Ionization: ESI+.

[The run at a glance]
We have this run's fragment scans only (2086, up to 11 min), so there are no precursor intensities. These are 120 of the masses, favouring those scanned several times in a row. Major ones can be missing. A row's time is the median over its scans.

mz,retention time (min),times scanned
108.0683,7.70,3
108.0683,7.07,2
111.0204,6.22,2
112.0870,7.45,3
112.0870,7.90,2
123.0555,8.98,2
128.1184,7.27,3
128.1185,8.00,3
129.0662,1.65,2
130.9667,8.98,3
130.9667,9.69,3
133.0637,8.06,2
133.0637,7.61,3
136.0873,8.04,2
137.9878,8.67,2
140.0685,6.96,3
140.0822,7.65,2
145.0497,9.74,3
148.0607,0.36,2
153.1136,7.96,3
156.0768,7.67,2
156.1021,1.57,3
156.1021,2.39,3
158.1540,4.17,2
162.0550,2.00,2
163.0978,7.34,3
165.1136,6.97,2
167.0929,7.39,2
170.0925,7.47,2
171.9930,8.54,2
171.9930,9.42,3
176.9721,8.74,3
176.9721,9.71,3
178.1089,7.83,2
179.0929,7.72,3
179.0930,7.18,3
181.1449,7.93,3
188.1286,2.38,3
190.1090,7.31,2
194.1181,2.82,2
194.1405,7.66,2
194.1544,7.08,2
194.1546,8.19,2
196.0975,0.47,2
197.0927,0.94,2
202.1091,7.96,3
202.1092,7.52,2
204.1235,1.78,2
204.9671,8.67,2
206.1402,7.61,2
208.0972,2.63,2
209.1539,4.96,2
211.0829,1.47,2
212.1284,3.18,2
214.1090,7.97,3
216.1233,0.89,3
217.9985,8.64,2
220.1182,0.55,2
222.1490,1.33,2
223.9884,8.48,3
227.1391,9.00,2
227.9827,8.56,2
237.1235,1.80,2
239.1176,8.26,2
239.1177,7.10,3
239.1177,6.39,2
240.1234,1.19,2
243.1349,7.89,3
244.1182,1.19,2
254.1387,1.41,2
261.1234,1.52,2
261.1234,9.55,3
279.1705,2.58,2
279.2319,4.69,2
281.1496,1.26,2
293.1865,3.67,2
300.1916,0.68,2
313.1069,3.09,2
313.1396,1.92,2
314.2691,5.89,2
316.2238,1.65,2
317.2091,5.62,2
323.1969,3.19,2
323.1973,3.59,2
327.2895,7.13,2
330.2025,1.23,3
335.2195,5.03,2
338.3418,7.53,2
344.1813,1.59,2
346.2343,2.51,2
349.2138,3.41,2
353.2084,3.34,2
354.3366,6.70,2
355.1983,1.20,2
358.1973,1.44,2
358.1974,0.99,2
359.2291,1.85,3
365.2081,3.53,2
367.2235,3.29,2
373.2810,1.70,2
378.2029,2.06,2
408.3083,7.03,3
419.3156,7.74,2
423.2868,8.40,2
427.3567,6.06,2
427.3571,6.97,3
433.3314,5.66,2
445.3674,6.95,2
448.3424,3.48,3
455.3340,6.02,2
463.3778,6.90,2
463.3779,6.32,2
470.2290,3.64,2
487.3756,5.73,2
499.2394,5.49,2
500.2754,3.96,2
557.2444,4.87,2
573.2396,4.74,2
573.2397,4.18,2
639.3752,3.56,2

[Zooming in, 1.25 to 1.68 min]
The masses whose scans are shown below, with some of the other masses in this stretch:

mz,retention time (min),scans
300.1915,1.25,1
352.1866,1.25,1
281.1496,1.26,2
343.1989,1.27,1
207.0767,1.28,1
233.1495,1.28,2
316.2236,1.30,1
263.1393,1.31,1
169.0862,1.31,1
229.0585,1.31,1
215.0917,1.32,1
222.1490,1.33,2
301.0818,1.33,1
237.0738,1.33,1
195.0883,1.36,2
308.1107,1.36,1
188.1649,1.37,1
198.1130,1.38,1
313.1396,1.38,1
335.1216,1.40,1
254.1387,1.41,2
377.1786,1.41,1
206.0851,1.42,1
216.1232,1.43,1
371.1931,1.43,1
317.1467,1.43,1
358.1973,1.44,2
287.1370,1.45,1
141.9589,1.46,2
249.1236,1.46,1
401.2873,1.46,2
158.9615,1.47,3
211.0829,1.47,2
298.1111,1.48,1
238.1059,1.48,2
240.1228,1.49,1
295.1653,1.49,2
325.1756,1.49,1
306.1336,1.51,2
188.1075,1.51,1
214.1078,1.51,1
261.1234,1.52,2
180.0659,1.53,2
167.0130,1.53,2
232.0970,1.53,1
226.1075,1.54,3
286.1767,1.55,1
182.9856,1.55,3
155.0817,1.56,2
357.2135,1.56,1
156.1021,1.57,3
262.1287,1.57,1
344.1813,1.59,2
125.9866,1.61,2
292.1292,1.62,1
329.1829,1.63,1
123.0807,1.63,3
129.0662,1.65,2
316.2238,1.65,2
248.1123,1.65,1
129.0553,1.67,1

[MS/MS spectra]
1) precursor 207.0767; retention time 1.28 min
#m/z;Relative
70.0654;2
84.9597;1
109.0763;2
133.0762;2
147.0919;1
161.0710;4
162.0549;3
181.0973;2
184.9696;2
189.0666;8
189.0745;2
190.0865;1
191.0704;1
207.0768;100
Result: Likely formula C10H10N2O3 ([M+H]+, ion C10H11N2O3+). Confidence 0.72.
Peak assignments: 70.0654 C4H8N+; 109.0763 C6H9N2+ (loss of C4H2O3); 133.0762 C8H9N2+ (loss of C2H2O3); 161.0710 C9H9N2O+ (loss of CH2O2); 162.0549 C9H8NO2+ (loss of CH3NO); 189.0666 C10H9N2O2+ (loss of H2O); 207.0768 C10H11N2O3+ precursor

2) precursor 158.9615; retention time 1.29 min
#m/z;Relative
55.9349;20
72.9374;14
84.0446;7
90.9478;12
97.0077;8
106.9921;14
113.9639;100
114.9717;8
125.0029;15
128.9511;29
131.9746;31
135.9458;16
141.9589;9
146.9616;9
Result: Reads as salt cluster ion. Confidence 0.80.

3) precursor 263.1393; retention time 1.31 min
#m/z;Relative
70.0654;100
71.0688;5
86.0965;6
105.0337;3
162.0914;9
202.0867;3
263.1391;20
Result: The ion is C14H19N2O3+. Confidence 0.99. Likely class: Carboxylic acids and derivatives.
Peak assignments: 70.0654 C4H8N+; 86.0965 C5H12N+; 162.0914 C10H12NO+; 263.1391 C14H19N2O3+ precursor

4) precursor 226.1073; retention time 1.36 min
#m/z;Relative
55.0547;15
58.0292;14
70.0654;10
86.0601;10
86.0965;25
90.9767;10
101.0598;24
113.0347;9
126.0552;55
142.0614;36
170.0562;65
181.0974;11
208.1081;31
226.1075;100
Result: Tentative composition C11H16NO4+.

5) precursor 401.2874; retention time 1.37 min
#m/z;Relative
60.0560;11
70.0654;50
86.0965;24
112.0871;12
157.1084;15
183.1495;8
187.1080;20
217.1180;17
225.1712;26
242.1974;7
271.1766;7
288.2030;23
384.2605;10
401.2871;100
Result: [M+H]+ of C18H36N6O4; a weak lead is Arg-Ile-Ile, CCC(C)C(NC(=O)C(NC(=O)C(N)CCCN=C(N)N)C(C)CC)C(=O)O or something close to it. Confidence 0.52. Likely class: Polypeptides.
Ranked candidates for C18H36N6O4 [M+H]+: Arg-Ile-Ile, CCC(C)C(NC(=O)C(NC(=O)C(N)CCCN=C(N)N)C(C)CC)C(=O)O: 12%; Arg-Leu-Ile, CCC(C)C(NC(=O)C(CC(C)C)NC(=O)C(N)CCCN=C(N)N)C(=O)O: 5%; Arg-Leu-Leu, CC(C)CC(NC(=O)C(CC(C)C)NC(=O)C(N)CCCN=C(N)N)C(=O)O: 4%; Arg-Ile-Leu, CCC(C)C(NC(=O)C(N)CCCN=C(N)N)C(=O)NC(CC(C)C)C(=O)O: 4%; other: 75%
Peak assignments: 70.0654 C4H8N+; 86.0965 C5H12N+; 112.0871 C5H10N3+; 157.1084 C6H13N4O+; 183.1495 C10H19N2O+; 187.1080 C8H15N2O3+; 217.1180 C9H17N2O4+; 225.1712 C11H21N4O+; 242.1974 C11H24N5O+; 271.1766 C12H23N4O3+; 288.2030 C12H26N5O3+; 384.2605 C18H34N5O4+ (loss of NH3); 401.2871 C18H37N6O4+ precursor

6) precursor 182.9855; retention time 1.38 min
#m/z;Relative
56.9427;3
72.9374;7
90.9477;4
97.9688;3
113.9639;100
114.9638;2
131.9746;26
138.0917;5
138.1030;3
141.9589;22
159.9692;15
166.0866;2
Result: Reads as inorganic or metal-containing ion. Confidence 0.80.

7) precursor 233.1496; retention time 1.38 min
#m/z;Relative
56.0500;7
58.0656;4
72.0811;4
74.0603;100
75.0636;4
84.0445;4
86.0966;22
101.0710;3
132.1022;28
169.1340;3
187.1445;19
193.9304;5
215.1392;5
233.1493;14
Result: Likely formula C10H20N2O4 ([M+H]+, ion C10H21N2O4+). Confidence 0.96.
Peak assignments: 56.0500 C3H6N+; 58.0656 C3H8N+; 74.0603 C3H8NO+; 86.0966 C5H12N+; 132.1022 C6H14NO2+; 187.1445 C9H19N2O2+ (loss of CH2O2); 215.1392 C10H19N2O3+ (loss of H2O); 233.1493 C10H21N2O4+ precursor

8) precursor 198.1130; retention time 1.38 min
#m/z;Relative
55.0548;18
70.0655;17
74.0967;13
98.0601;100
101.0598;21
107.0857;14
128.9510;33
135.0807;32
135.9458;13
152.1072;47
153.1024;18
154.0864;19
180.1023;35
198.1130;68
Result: The ion is C10H16NO3+. Confidence 0.97.
Peak assignments: 55.0548 C4H7+; 70.0655 C4H8N+; 74.0967 C4H12N+; 98.0601 C5H8NO+; 101.0598 C5H9O2+ (loss of C5H7NO); 107.0857 C8H11+ (loss of C2H5NO3); 135.0807 C9H11O+ (loss of CH5NO2); 152.1072 C9H14NO+ (loss of CH2O2); 154.0864 C8H12NO2+ (loss of C2H4O); 180.1023 C10H14NO2+ (loss of H2O); 198.1130 C10H16NO3+ precursor

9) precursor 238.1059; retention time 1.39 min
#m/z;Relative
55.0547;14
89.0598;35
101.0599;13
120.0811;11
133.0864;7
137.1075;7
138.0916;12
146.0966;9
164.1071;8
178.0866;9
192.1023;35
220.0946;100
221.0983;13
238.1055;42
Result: Neutral losses: H2O to 220.0946. Small ions: 164.1071 C10H14NO+, 146.0966 C10H12N+, 138.0916 C8H12NO+, 133.0864 C6H13O3+, 120.0811 C8H10N+, 101.0599 C5H9O2+, 89.0598 C4H9O2+, 55.0547 C4H7+.

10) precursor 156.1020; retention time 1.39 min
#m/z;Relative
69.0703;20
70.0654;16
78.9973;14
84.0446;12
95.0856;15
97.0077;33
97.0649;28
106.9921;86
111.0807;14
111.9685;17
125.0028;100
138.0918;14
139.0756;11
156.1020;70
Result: Likely formula C8H13NO2 ([M+H]+, ion C8H14NO2+).

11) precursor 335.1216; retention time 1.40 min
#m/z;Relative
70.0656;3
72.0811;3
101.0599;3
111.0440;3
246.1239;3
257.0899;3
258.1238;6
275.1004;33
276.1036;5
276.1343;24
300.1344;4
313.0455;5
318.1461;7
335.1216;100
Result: Tentative composition C14H20N2NaO6+. This ion alone may not settle the call.

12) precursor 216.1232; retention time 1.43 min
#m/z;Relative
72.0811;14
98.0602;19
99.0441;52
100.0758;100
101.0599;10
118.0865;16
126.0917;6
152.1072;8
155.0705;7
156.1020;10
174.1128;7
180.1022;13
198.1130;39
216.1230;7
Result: The ion is C10H18NO4+. Confidence 1.00.
Peak assignments: 72.0811 C4H10N+; 98.0602 C5H8NO+; 99.0441 C5H7O2+; 100.0758 C5H10NO+; 101.0599 C5H9O2+; 118.0865 C5H12NO2+ (loss of C5H6O2); 126.0917 C7H12NO+ (loss of C3H6O3); 152.1072 C9H14NO+ (loss of CH2O2 + H2O); 155.0705 C8H11O3+ (loss of C2H7NO); 156.1020 C8H14NO2+ (loss of C2H4O2); 174.1128 C8H16NO3+ (loss of C2H2O); 180.1022 C10H14NO2+ (loss of 2 H2O); 198.1130 C10H16NO3+ (loss of H2O); 216.1230 C10H18NO4+ precursor

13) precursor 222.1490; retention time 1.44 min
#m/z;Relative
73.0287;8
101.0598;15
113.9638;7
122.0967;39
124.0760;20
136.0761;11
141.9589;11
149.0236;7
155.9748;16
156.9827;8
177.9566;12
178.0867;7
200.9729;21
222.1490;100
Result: Tentative composition C13H20NO2+. Confidence 0.81.
Peak assignments: 73.0287 C3H5O2+; 101.0598 C5H9O2+; 122.0967 C8H12N+; 124.0760 C7H10NO+ (loss of C6H10O); 136.0761 C8H10NO+ (loss of C5H10O); 178.0867 C10H12NO2+ (loss of C3H8); 222.1490 C13H20NO2+ precursor

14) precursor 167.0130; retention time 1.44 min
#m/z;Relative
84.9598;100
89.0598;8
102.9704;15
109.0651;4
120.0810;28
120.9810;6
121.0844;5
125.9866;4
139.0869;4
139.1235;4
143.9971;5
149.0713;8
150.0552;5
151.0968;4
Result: Probably not a sample metabolite as such: calcium adduct ion, CaC5H7N2O2+. Confidence 0.86.

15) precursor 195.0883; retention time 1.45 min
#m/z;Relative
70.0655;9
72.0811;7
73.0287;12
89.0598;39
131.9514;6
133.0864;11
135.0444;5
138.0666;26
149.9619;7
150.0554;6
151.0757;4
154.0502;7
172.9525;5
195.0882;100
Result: Small ions: 154.0502 C7H8NO3+, 151.0757 C9H11O2+, 138.0666 C6H8N3O+, 133.0864 C6H13O3+, 89.0598 C4H9O2+, 73.0287 C3H5O2+, 72.0811 C4H10N+, 70.0655 C4H8N+. Tentative formulas, best first: C8H11N4O2+, score 0.20.

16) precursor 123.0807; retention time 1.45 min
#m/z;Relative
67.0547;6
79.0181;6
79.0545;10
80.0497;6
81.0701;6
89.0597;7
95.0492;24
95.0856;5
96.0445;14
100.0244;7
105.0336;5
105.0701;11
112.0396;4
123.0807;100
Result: Likely formula C8H10O ([M+H]+, ion C8H11O+). Confidence 0.85.
Peak assignments: 67.0547 C5H7+ (loss of C3H4O); 79.0181 C5H3O+ (loss of C3H8); 79.0545 C6H7+ (loss of C2H4O); 81.0701 C6H9+ (loss of C2H2O); 95.0492 C6H7O+ (loss of C2H4); 95.0856 C7H11+ (loss of CO); 105.0701 C8H9+ (loss of H2O); 123.0807 C8H11O+ precursor

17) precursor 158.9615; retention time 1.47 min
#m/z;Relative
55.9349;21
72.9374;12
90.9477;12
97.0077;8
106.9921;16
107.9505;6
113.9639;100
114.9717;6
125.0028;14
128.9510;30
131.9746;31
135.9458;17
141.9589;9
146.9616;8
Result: Reads as salt cluster ion. Confidence 0.80.

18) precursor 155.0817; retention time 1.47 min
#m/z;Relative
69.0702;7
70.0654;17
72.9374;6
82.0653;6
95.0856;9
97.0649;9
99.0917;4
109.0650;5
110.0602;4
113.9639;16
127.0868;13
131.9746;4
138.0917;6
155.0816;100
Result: [M+H]+ of C7H10N2O2; probably Cyclo-prolylglycine, O=C1NCC(=O)N2CCCC12 or a near isomer.

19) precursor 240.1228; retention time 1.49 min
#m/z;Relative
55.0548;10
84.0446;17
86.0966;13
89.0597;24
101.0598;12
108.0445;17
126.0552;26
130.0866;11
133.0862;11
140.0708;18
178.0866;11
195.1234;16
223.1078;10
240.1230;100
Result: Tentative composition C12H18NO4+. Confidence 0.57.
Peak assignments: 55.0548 C4H7+; 84.0446 C4H6NO+; 86.0966 C5H12N+; 89.0597 C4H9O2+; 101.0598 C5H9O2+; 108.0445 C6H6NO+; 126.0552 C6H8NO2+; 130.0866 C6H12NO2+; 133.0862 C6H13O3+; 140.0708 C7H10NO2+; 178.0866 C10H12NO2+ (loss of C2H6O2); 240.1230 C12H18NO4+ precursor

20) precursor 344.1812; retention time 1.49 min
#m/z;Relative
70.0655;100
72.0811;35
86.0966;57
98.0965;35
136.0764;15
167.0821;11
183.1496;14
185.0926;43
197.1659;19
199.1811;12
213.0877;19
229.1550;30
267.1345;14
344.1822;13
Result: [M+H]+ of C15H25N3O6; a weak lead is Asp-Pro-Ile, CCC(C)C(NC(=O)C1CCCN1C(=O)C(N)CC(=O)O)C(=O)O or something close to it. Confidence 0.52.
Ranked candidates for C15H25N3O6 [M+H]+: Asp-Pro-Ile, CCC(C)C(NC(=O)C1CCCN1C(=O)C(N)CC(=O)O)C(=O)O: 23%; Asp-Pro-Leu, CC(C)CC(NC(=O)C1CCCN1C(=O)C(N)CC(=O)O)C(=O)O: 16%; other: 61%
Peak assignments: 70.0655 C4H8N+; 72.0811 C4H10N+; 86.0966 C5H12N+; 98.0965 C6H12N+; 136.0764 C8H10NO+; 167.0821 C8H11N2O2+; 183.1496 C10H19N2O+; 185.0926 C8H13N2O3+; 197.1659 C11H21N2O+; 199.1811 C11H23N2O+; 213.0877 C9H13N2O4+; 229.1550 C11H21N2O3+; 267.1345 C13H19N2O4+ (loss of C2H7NO2); 344.1822 C15H26N3O6+ precursor

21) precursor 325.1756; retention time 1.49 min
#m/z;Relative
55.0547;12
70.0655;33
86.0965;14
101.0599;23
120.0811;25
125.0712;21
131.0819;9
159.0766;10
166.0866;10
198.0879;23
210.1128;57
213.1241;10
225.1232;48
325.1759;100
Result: Tentative composition C16H25N2O5+. Confidence 0.69.
Peak assignments: 55.0547 C4H7+; 70.0655 C4H8N+; 86.0965 C5H12N+; 101.0599 C5H9O2+; 120.0811 C8H10N+; 125.0712 C6H9N2O+; 131.0819 C5H11N2O2+; 159.0766 C6H11N2O3+; 166.0866 C9H12NO2+; 210.1128 C11H16NO3+; 213.1241 C10H17N2O3+; 225.1232 C11H17N2O3+; 325.1759 C16H25N2O5+ precursor

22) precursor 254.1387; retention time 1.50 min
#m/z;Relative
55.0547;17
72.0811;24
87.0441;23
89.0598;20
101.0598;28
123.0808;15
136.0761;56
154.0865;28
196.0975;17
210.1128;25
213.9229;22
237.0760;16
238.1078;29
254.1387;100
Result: Tentative composition C13H20NO4+. Confidence 0.59.
Ranked candidates for C13H19NO4 [M+H]+: CC=C(C)C(=O)OC1CC[N+]2([O-])CC=C(CO)C12: 9%; CC(C)=CC(=O)OCC1=CC[N+]2([O-])CCC(O)C12: 6%; CC(C)=CC(=O)OC1CC[N+]2([O-])CC=C(CO)C12: 4%; other: 81%
Peak assignments: 55.0547 C4H7+; 72.0811 C4H10N+; 87.0441 C4H7O2+; 89.0598 C4H9O2+; 101.0598 C5H9O2+; 123.0808 C8H11O+; 136.0761 C8H10NO+; 154.0865 C8H12NO2+; 196.0975 C10H14NO3+ (loss of C3H6O); 210.1128 C11H16NO3+ (loss of C2H4O); 238.1078 C12H16NO4+ (loss of CH4); 254.1387 C13H20NO4+ precursor

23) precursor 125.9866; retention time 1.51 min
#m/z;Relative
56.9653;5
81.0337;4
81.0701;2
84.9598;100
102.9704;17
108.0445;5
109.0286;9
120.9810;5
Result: Probably not a sample metabolite as such: calcium adduct ion, CaC3H4NO2+. Confidence 0.65.

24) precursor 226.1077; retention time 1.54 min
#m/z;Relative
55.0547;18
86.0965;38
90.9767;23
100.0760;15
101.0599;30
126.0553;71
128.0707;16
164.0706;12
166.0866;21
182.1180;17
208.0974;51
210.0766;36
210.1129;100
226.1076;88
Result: Likely formula C11H15NO4 ([M+H]+, ion C11H16NO4+). Confidence 0.84.
Peak assignments: 55.0547 C4H7+; 86.0965 C5H12N+; 100.0760 C5H10NO+; 101.0599 C5H9O2+; 126.0553 C6H8NO2+; 128.0707 C6H10NO2+ (loss of C5H6O2); 164.0706 C9H10NO2+ (loss of C2H6O2); 166.0866 C9H12NO2+ (loss of C2H4O2); 182.1180 C10H16NO2+ (loss of CO2); 208.0974 C11H14NO3+ (loss of H2O); 210.0766 C10H12NO4+ (loss of CH4); 226.1076 C11H16NO4+ precursor

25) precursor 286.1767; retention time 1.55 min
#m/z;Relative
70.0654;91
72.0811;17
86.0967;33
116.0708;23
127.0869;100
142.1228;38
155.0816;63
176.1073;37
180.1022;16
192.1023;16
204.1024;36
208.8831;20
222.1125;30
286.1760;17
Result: Likely formula C13H23N3O4 ([M+H]+, ion C13H24N3O4+). A better scan would help confirm this. Confidence 0.87.
Peak assignments: 70.0654 C4H8N+; 72.0811 C4H10N+; 86.0967 C5H12N+; 116.0708 C5H10NO2+; 127.0869 C6H11N2O+; 142.1228 C8H16NO+; 155.0816 C7H11N2O2+; 176.1073 C11H14NO+; 180.1022 C10H14NO2+; 192.1023 C11H14NO2+; 204.1024 C12H14NO2+; 222.1125 C12H16NO3+; 286.1760 C13H24N3O4+ precursor

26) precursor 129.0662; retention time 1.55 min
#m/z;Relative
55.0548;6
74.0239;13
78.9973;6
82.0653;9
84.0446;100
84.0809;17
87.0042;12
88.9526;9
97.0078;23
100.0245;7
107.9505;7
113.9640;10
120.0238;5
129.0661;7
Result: The ion is C5H9N2O2+. Confidence 0.97.
Peak assignments: 55.0548 C4H7+ (loss of CH2N2O2); 74.0239 C2H4NO2+ (loss of C3H5N); 84.0446 C4H6NO+ (loss of CH3NO); 129.0661 C5H9N2O2+ precursor

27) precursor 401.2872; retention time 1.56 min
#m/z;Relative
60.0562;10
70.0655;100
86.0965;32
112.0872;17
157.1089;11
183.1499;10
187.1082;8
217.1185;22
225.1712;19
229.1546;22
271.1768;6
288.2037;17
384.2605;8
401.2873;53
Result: [M+H]+ of C18H36N6O4; a weak lead is Arg-Ile-Ile, CCC(C)C(NC(=O)C(NC(=O)C(N)CCCN=C(N)N)C(C)CC)C(=O)O or something close to it. Confidence 0.52. Likely class: Polypeptides.
Ranked candidates for C18H36N6O4 [M+H]+: Arg-Ile-Ile, CCC(C)C(NC(=O)C(NC(=O)C(N)CCCN=C(N)N)C(C)CC)C(=O)O: 12%; Arg-Leu-Ile, CCC(C)C(NC(=O)C(CC(C)C)NC(=O)C(N)CCCN=C(N)N)C(=O)O: 5%; Arg-Leu-Leu, CC(C)CC(NC(=O)C(CC(C)C)NC(=O)C(N)CCCN=C(N)N)C(=O)O: 4%; Arg-Ile-Leu, CCC(C)C(NC(=O)C(N)CCCN=C(N)N)C(=O)NC(CC(C)C)C(=O)O: 4%; other: 75%
Peak assignments: 70.0655 C4H8N+; 86.0965 C5H12N+; 112.0872 C5H10N3+; 157.1089 C6H13N4O+; 183.1499 C10H19N2O+; 187.1082 C8H15N2O3+; 217.1185 C9H17N2O4+; 225.1712 C11H21N4O+; 229.1546 C11H21N2O3+; 271.1768 C12H23N4O3+; 288.2037 C12H26N5O3+; 384.2605 C18H34N5O4+ (loss of NH3); 401.2873 C18H37N6O4+ precursor

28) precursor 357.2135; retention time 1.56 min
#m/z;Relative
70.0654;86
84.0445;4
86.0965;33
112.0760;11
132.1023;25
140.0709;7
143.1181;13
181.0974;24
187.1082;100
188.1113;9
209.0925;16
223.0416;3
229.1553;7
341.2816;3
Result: Likely formula C16H28N4O5 ([M+H]+, ion C16H29N4O5+). Confidence 0.97.
Peak assignments: 70.0654 C4H8N+; 84.0445 C4H6NO+; 86.0965 C5H12N+; 112.0760 C6H10NO+; 132.1023 C6H14NO2+; 140.0709 C7H10NO2+; 143.1181 C7H15N2O+; 181.0974 C9H13N2O2+; 187.1082 C8H15N2O3+; 209.0925 C10H13N2O3+; 229.1553 C11H21N2O3+

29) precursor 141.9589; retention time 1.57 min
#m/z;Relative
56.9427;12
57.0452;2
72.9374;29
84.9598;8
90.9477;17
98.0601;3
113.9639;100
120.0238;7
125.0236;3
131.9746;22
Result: Reads as inorganic or metal-containing ion. Confidence 0.80.

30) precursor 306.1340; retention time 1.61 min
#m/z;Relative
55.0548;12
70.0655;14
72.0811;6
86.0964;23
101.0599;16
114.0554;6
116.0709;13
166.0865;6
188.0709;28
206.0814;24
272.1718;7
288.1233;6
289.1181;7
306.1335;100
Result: Tentative composition C16H20NO5+. Confidence 0.81.
Ranked candidates for C16H19NO5 [M+H]+: zanthodioline, COc1cccc2c3c(c(=O)n(C)c12)C(O)C(O)C(C)(C)O3: 11%; other: 89%
Peak assignments: 55.0548 C4H7+; 70.0655 C4H8N+; 72.0811 C4H10N+; 86.0964 C5H12N+; 101.0599 C5H9O2+; 114.0554 C5H8NO2+; 116.0709 C5H10NO2+; 166.0865 C9H12NO2+; 188.0709 C11H10NO2+; 206.0814 C11H12NO3+; 288.1233 C16H18NO4+ (loss of H2O); 306.1335 C16H20NO5+ precursor

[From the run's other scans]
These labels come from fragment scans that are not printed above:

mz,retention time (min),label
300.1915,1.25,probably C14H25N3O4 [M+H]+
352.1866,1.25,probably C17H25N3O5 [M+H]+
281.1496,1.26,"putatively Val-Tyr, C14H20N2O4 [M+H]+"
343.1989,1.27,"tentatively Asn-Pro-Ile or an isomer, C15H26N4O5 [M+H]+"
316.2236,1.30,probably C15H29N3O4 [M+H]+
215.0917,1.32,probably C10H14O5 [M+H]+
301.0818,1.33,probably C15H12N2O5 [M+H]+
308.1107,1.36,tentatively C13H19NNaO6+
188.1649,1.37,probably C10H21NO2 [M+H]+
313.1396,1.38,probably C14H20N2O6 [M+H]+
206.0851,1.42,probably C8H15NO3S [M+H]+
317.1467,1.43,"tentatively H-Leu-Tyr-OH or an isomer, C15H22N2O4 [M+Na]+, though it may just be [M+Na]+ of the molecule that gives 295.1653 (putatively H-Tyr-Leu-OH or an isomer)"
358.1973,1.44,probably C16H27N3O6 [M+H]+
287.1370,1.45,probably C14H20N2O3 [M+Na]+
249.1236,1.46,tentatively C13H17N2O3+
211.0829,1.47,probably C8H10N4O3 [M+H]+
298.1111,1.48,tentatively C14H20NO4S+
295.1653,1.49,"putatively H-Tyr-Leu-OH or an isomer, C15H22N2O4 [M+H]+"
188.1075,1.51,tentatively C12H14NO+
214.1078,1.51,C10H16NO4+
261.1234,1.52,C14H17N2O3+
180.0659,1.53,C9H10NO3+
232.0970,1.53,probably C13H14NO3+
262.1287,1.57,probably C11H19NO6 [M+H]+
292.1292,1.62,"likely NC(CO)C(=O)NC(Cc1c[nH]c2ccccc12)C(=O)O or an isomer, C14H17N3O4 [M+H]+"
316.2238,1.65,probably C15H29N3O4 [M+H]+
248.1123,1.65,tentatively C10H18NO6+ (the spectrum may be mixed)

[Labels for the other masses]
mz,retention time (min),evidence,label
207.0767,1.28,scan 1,probably C10H10N2O3 [M+H]+
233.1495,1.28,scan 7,probably C10H20N2O4 [M+H]+
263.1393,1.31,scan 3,C14H19N2O3+
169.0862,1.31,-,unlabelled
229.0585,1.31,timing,probably [M+Na]+ of the molecule that gives 207.0767 (C10H10N2O3)
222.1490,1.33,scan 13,tentatively C13H20NO2+
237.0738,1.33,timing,probably [M+Na]+ of the molecule that gives 215.0917 (C10H14O5)
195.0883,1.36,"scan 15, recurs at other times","unlabelled (perhaps background, or a peak's tail)"
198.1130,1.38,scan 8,C10H16NO3+
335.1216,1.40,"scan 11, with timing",probably [M+Na]+ of the molecule that gives 313.1396 (C14H20N2O6)
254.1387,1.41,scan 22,tentatively C13H20NO4+
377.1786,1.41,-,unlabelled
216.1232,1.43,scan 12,C10H18NO4+
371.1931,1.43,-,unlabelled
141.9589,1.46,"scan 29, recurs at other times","probably an inorganic or metal-containing ion (perhaps background, or a peak's tail)"
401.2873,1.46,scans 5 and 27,"tentatively Arg-Ile-Ile or an isomer, C18H36N6O4 [M+H]+"
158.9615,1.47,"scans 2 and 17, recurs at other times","probably a salt cluster ion (perhaps background, or a peak's tail)"
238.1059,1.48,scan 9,unlabelled
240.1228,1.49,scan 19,tentatively C12H18NO4+
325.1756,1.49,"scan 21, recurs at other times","tentatively C16H25N2O5+ (perhaps background, or a peak's tail)"
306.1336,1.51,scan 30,tentatively C16H20NO5+
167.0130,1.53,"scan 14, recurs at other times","probably a calcium adduct ion (perhaps background, or a peak's tail)"
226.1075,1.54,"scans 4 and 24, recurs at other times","probably C11H15NO4 [M+H]+ (perhaps background, or a peak's tail)"
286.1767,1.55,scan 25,probably C13H23N3O4 [M+H]+
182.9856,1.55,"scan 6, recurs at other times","probably an inorganic or metal-containing ion (perhaps background, or a peak's tail)"
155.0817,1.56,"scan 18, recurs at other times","likely Cyclo-prolylglycine or an isomer, C7H10N2O2 [M+H]+ (perhaps background, or a peak's tail)"
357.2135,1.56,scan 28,probably C16H28N4O5 [M+H]+
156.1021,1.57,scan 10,probably C8H13NO2 [M+H]+
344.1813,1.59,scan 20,"tentatively Asp-Pro-Ile or an isomer, C15H25N3O6 [M+H]+"
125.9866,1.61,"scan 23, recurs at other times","probably a calcium adduct ion (perhaps background, or a peak's tail)"
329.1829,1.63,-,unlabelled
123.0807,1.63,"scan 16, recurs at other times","probably C8H10O [M+H]+ (perhaps background, or a peak's tail)"
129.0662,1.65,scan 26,C5H9N2O2+
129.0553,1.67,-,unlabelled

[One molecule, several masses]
- At 1.28 min, 2 masses probably come from one molecule, C10H10N2O3: 207.0767 [M+H]+ and 229.0585 [M+Na]+.
- At 1.32 min, 2 masses probably come from one molecule, C10H14O5: 215.0917 [M+H]+ and 237.0738 [M+Na]+.
- At 1.38 min, 2 masses probably come from one molecule, C14H20N2O6: 313.1396 [M+H]+ and 335.1216 [M+Na]+.